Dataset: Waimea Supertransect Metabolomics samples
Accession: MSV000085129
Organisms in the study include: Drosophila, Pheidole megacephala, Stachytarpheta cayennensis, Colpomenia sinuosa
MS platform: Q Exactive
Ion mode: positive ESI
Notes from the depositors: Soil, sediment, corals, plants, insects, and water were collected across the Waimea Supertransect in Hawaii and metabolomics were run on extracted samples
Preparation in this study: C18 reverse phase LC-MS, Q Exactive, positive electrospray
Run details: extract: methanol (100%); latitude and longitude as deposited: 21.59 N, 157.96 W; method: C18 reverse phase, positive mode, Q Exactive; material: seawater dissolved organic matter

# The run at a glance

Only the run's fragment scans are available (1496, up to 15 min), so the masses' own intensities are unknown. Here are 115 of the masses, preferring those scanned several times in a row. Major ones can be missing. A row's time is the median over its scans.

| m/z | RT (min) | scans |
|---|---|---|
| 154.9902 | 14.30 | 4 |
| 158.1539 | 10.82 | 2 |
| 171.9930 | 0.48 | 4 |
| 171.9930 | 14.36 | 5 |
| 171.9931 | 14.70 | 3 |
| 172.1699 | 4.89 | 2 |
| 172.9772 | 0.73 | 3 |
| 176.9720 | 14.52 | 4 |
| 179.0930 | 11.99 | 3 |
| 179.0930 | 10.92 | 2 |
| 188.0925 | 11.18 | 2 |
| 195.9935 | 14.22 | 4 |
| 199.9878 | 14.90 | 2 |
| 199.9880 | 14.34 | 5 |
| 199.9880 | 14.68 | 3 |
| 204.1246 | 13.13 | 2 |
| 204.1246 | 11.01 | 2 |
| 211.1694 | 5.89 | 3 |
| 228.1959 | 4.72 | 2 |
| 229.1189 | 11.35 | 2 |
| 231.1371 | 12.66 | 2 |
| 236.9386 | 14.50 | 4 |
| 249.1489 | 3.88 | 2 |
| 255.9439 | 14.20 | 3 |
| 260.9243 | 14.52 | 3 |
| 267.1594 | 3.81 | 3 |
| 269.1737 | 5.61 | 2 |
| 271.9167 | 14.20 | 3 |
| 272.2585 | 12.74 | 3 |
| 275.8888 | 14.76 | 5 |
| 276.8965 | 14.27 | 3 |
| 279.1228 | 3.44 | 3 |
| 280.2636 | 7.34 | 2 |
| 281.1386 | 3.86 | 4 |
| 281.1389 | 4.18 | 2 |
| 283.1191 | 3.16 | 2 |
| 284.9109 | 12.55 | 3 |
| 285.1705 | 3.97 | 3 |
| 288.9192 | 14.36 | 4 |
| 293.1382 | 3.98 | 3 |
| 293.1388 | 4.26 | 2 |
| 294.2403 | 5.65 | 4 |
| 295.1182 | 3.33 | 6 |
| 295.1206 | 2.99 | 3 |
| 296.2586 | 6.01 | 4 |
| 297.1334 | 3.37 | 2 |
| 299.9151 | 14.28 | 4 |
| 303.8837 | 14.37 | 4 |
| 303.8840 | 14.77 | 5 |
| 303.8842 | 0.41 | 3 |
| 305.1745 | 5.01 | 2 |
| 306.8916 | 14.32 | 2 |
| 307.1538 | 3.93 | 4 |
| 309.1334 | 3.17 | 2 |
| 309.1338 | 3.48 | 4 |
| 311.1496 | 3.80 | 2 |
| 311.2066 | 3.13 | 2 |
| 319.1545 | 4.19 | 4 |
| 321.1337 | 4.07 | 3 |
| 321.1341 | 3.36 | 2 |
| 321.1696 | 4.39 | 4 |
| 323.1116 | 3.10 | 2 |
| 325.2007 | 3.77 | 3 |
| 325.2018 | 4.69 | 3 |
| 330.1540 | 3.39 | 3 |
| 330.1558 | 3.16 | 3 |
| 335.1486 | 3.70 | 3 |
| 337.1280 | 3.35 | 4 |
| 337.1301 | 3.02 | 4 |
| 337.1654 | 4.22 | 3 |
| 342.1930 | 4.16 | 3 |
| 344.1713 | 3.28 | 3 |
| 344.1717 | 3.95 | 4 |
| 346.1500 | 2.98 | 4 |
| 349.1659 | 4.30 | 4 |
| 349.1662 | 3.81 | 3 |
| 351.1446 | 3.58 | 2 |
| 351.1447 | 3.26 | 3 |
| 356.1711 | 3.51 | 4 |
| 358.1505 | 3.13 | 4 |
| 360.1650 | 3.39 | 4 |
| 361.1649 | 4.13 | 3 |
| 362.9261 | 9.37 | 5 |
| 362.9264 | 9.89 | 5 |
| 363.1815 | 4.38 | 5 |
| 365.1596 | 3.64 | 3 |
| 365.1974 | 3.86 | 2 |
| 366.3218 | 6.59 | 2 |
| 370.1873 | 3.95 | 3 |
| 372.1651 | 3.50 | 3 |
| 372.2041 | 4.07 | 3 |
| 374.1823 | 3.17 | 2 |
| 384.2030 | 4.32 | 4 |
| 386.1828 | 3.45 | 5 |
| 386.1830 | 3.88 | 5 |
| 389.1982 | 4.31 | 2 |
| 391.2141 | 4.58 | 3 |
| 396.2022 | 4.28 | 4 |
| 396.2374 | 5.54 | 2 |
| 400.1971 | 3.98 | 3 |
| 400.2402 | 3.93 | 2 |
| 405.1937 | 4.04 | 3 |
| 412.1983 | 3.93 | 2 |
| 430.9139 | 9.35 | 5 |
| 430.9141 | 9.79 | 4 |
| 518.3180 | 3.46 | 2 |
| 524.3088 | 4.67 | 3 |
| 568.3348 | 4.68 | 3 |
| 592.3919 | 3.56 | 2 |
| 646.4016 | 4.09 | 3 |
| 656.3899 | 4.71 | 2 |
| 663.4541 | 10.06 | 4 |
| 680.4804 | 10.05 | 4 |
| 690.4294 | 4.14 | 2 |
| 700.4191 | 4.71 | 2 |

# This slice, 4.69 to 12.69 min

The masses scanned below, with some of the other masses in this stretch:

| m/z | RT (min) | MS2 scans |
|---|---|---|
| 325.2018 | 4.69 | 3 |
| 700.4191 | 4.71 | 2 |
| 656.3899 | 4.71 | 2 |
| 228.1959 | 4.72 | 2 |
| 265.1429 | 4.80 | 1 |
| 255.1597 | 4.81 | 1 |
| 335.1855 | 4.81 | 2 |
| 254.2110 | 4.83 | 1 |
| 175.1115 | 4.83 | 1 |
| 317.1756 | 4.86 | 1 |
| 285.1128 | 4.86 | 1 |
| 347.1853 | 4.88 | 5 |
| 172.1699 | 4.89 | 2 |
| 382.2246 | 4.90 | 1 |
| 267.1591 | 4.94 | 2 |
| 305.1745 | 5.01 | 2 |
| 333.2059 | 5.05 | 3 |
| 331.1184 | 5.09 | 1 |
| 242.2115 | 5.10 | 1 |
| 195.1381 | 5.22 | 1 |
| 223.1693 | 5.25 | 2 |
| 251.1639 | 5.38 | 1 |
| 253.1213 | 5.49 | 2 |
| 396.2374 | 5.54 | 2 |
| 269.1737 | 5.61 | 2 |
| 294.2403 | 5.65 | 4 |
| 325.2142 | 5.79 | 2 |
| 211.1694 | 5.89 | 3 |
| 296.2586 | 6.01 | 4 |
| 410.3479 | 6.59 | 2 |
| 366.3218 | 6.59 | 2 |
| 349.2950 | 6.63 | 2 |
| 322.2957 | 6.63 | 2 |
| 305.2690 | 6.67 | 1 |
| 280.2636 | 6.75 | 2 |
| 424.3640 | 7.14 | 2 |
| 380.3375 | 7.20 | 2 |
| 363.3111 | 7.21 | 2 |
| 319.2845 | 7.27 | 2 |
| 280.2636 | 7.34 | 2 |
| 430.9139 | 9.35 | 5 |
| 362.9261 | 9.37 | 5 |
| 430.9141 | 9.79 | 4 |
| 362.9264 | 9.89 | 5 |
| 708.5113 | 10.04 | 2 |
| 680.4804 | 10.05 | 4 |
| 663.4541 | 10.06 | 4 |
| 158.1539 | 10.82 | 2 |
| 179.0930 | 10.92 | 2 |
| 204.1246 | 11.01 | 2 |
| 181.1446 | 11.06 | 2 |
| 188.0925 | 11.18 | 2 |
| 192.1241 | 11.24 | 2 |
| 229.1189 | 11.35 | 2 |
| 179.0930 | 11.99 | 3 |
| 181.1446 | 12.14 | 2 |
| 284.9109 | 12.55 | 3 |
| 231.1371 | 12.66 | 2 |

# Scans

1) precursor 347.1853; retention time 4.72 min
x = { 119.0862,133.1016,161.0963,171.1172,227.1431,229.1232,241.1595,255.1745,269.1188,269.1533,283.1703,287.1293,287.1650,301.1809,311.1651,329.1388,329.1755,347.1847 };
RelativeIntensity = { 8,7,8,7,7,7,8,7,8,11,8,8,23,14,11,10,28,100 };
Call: Ion formula C20H27O5+; adduct and structure open. Confidence 1.00.

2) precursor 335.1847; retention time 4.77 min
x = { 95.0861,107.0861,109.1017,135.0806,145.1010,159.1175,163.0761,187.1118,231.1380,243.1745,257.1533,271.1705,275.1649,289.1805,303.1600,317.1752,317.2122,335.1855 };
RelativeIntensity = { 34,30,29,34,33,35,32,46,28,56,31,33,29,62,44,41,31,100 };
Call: Ion formula C19H27O5+; adduct and structure open. Confidence 0.93.

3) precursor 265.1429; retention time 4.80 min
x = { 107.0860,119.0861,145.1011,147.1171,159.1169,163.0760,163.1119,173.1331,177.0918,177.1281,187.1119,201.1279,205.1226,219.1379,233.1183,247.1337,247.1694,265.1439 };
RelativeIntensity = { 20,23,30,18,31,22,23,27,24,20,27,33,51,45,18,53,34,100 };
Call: Ion formula C15H21O4+; adduct and structure open. Confidence 1.00.

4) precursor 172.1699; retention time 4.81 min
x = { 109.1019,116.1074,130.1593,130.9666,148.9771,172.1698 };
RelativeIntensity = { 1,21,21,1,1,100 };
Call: C10H22NO+; most likely C10H21NO as [M+H]+. No structure assigned. Confidence 0.98. Class: Carboxylic acids and derivatives.
Structure candidates for C10H21NO [M+H]+, most likely first: N,N-Dibutylacetamide, CCCCN(CCCC)C(C)=O, p=0.17; something else, p=0.83

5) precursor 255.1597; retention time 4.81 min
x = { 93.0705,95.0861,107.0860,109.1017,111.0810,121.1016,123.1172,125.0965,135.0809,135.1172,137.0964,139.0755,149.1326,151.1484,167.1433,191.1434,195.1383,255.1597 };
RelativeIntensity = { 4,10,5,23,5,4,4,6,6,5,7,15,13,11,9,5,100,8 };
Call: Ion formula C14H23O4+; adduct and structure open. Confidence 0.99.

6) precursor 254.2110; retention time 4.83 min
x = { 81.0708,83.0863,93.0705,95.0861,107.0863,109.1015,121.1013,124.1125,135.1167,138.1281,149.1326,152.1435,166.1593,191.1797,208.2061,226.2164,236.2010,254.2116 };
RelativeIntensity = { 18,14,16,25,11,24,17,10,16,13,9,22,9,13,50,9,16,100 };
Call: Ion formula C15H28NO2+; adduct and structure open. Confidence 0.99.

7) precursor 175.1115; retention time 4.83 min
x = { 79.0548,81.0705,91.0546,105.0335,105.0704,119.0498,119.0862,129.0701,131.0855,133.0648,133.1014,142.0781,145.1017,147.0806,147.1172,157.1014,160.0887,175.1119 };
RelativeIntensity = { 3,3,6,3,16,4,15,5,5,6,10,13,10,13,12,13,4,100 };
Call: Ion formula C12H15O+; adduct and structure open. Confidence 1.00.

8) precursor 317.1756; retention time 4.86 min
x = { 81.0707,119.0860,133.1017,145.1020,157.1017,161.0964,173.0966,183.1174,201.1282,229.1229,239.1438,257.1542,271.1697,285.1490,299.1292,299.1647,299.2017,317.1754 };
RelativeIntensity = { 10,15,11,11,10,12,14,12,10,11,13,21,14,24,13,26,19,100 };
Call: Ion formula C19H25O4+; adduct and structure open. Confidence 1.00.

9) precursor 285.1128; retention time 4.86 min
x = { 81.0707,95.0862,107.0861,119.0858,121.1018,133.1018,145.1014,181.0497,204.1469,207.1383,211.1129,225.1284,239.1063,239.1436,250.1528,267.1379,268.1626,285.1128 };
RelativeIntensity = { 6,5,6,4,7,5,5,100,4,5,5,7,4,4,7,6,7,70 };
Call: C17H17O4+; most likely C17H16O4 as [M+H]+. No structure assigned. Confidence 0.84.

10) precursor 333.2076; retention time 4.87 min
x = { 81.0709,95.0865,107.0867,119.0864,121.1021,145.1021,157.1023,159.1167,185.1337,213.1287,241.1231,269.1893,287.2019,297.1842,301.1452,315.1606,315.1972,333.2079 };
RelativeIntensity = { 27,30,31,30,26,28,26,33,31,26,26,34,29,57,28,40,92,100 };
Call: Ion formula C20H29O4+; adduct and structure open. Confidence 1.00.

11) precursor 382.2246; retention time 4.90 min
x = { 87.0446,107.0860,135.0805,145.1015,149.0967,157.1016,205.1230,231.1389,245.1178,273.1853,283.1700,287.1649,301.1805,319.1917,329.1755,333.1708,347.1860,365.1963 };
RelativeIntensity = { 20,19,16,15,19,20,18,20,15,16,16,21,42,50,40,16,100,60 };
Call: C20H32NO6+; most likely C20H28O6 as [M+NH4]+. No structure assigned. Confidence 0.91.

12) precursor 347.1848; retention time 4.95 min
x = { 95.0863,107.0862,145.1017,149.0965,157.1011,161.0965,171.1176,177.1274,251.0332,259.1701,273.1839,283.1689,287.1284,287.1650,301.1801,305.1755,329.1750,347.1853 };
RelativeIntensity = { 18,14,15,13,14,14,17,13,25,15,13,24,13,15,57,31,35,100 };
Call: Ion formula C20H27O5+; adduct and structure open. Confidence 0.99.

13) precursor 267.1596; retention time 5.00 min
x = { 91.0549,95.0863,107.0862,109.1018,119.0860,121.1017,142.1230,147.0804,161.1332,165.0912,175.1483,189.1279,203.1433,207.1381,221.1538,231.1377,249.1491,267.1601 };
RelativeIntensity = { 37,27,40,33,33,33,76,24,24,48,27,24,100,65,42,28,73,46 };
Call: Ion formula C15H23O4+; adduct and structure open. Confidence 1.00.

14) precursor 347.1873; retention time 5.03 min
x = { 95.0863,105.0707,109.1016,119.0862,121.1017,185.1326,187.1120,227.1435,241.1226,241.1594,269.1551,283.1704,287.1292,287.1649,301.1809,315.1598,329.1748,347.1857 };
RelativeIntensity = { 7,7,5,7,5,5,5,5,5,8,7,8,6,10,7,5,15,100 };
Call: Ion formula C20H27O5+; adduct and structure open. Confidence 1.00.

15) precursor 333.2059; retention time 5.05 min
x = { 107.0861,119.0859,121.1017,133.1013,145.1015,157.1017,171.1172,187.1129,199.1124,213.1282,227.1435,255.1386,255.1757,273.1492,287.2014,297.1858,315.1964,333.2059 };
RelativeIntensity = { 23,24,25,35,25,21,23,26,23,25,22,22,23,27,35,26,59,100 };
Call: C20H29O4+; most likely C20H28O4 as [M+H]+. No structure assigned. Confidence 0.72.

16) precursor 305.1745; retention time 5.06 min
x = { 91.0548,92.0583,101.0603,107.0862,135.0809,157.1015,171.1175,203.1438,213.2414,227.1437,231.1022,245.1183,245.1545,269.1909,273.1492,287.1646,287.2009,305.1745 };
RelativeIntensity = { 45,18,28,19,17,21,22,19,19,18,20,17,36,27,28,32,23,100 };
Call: Ion formula C18H25O4+; adduct and structure open. Confidence 1.00.

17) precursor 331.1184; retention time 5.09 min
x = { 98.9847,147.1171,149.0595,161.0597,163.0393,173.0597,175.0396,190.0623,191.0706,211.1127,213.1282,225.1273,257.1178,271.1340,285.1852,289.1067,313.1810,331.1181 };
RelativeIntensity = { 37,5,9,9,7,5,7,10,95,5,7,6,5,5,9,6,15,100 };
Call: Tentative composition C18H19O6+. Confidence 0.57.

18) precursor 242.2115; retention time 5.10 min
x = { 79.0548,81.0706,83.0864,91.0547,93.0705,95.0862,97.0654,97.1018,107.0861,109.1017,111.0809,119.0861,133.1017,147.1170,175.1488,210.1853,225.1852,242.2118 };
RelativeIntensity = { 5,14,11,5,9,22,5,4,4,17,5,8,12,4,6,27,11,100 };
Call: Tentatively methyl (Z)-13-aminotridec-8-enoate, COC(=O)CCCCCCC=CCCCCN or a related isomer (C14H27NO2, [M+H]+). Confidence 0.55.

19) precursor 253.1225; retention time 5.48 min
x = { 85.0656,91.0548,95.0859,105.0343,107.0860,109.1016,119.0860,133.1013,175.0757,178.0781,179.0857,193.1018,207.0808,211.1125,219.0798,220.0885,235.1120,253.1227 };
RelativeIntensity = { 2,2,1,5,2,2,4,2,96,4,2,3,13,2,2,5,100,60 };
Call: C17H17O2+; most likely C17H16O2 as [M+H]+. No structure assigned. Confidence 0.99.

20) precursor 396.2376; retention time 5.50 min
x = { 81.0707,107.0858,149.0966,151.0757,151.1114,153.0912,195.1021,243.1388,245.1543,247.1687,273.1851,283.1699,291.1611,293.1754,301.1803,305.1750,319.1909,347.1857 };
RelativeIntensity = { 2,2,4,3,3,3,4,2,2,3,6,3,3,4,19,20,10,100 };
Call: C21H34NO6+; most likely C21H30O6 as [M+NH4]+. No structure assigned. Confidence 0.97.

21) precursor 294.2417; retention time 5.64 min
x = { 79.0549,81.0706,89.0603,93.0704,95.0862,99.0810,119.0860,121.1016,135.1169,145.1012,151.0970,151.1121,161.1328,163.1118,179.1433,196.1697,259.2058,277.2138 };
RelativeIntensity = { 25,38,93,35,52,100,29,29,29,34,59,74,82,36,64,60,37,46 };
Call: Ion formula C18H32NO2+; adduct and structure open. Confidence 0.91.

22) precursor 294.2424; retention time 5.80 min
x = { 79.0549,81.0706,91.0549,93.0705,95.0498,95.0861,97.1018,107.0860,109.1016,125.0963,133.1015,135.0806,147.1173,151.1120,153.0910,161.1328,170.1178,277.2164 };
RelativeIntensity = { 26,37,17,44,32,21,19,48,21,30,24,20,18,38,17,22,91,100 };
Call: Ion formula C18H32NO2+; adduct and structure open. Confidence 0.93.

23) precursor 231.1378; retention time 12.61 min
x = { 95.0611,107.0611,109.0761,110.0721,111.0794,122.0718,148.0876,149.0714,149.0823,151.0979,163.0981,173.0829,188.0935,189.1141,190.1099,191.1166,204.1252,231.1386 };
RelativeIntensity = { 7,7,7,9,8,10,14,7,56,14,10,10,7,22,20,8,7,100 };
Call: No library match. No formula scored well. Small ions: 109.0761 C6H9N2+, 95.0611 C5H7N2+.

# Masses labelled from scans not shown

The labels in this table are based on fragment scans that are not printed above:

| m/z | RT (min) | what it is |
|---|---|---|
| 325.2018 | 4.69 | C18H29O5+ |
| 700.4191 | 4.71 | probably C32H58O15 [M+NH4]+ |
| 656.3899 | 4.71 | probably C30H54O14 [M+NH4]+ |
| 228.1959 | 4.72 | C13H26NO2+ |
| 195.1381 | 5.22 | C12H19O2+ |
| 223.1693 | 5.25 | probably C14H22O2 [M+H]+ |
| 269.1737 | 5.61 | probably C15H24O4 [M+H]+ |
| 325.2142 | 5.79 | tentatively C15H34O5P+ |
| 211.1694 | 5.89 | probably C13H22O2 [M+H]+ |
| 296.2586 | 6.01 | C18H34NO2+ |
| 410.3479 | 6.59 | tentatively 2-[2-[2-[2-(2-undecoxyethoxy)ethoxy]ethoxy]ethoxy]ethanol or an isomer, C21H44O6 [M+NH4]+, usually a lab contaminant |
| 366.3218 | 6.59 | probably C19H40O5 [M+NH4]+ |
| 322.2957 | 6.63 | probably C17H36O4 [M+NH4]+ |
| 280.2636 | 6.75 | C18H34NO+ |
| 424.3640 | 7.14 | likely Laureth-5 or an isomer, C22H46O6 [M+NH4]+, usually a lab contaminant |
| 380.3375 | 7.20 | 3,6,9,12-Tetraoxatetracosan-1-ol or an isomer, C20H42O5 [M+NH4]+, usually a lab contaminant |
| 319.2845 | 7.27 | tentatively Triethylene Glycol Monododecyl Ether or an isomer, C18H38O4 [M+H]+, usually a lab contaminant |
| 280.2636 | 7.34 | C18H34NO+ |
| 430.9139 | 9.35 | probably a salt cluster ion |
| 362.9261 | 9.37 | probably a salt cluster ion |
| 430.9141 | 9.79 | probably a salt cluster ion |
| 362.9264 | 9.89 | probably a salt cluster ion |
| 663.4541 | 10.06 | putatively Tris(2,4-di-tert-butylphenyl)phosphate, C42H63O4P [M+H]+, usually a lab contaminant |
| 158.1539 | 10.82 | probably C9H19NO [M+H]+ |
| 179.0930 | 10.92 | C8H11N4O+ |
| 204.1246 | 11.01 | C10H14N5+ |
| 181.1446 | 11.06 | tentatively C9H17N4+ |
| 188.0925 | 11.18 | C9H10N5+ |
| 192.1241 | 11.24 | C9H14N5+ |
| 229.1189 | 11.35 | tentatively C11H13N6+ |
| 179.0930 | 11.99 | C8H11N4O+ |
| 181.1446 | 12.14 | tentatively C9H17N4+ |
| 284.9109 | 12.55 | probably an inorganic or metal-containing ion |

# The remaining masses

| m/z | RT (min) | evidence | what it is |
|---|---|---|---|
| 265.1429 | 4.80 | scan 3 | C15H21O4+ |
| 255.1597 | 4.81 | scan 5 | C14H23O4+ |
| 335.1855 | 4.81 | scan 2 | C19H27O5+ |
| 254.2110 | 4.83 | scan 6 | C15H28NO2+ |
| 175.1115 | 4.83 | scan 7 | C12H15O+ |
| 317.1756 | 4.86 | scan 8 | C19H25O4+ |
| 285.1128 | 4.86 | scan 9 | probably C17H16O4 [M+H]+ |
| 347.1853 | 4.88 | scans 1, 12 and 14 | C20H27O5+ |
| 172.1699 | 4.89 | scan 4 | probably C10H21NO [M+H]+ |
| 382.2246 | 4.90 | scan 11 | probably C20H28O6 [M+NH4]+ |
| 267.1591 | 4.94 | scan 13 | C15H23O4+ |
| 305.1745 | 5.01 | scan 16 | C18H25O4+ |
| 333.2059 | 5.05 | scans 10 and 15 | probably C20H28O4 [M+H]+ |
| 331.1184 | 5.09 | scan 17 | tentatively C18H19O6+ |
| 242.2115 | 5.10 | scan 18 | tentatively methyl (Z)-13-aminotridec-8-enoate or an isomer, C14H27NO2 [M+H]+ |
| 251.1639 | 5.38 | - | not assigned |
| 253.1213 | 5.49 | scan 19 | probably C17H16O2 [M+H]+ |
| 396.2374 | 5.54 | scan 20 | probably C21H30O6 [M+NH4]+ |
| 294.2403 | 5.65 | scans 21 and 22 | C18H32NO2+ |
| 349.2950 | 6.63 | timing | probably [M+H]+ of the molecule that gives 366.3218 (C19H40O5) |
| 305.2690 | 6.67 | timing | probably [M+H]+ of the molecule that gives 322.2957 (C17H36O4) |
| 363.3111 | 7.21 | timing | probably [M+H]+ of the molecule that gives 380.3375 (3,6,9,12-Tetraoxatetracosan-1-ol or an isomer), usually a lab contaminant |
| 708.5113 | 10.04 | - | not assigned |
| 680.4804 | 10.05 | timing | probably [M+NH4]+ of the molecule that gives 663.4541 (putatively Tris(2,4-di-tert-butylphenyl)phosphate), usually a lab contaminant |
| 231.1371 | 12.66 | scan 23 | not assigned |

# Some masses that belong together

- At 6.59 min, 2 masses probably come from one molecule, C19H40O5: 366.3218 [M+NH4]+ and 349.2950 [M+H]+.
- At 6.63 min, 2 masses probably come from one molecule, C17H36O4: 322.2957 [M+NH4]+ and 305.2690 [M+H]+.
- At 7.20 min, 2 masses probably come from one molecule, 3,6,9,12-Tetraoxatetracosan-1-ol or an isomer (C20H42O5), usually a lab contaminant: 380.3375 [M+NH4]+ and 363.3111 [M+H]+.
- At 10.06 min, 2 masses probably come from one molecule, putatively Tris(2,4-di-tert-butylphenyl)phosphate (C42H63O4P), usually a lab contaminant: 663.4541 [M+H]+ and 680.4804 [M+NH4]+.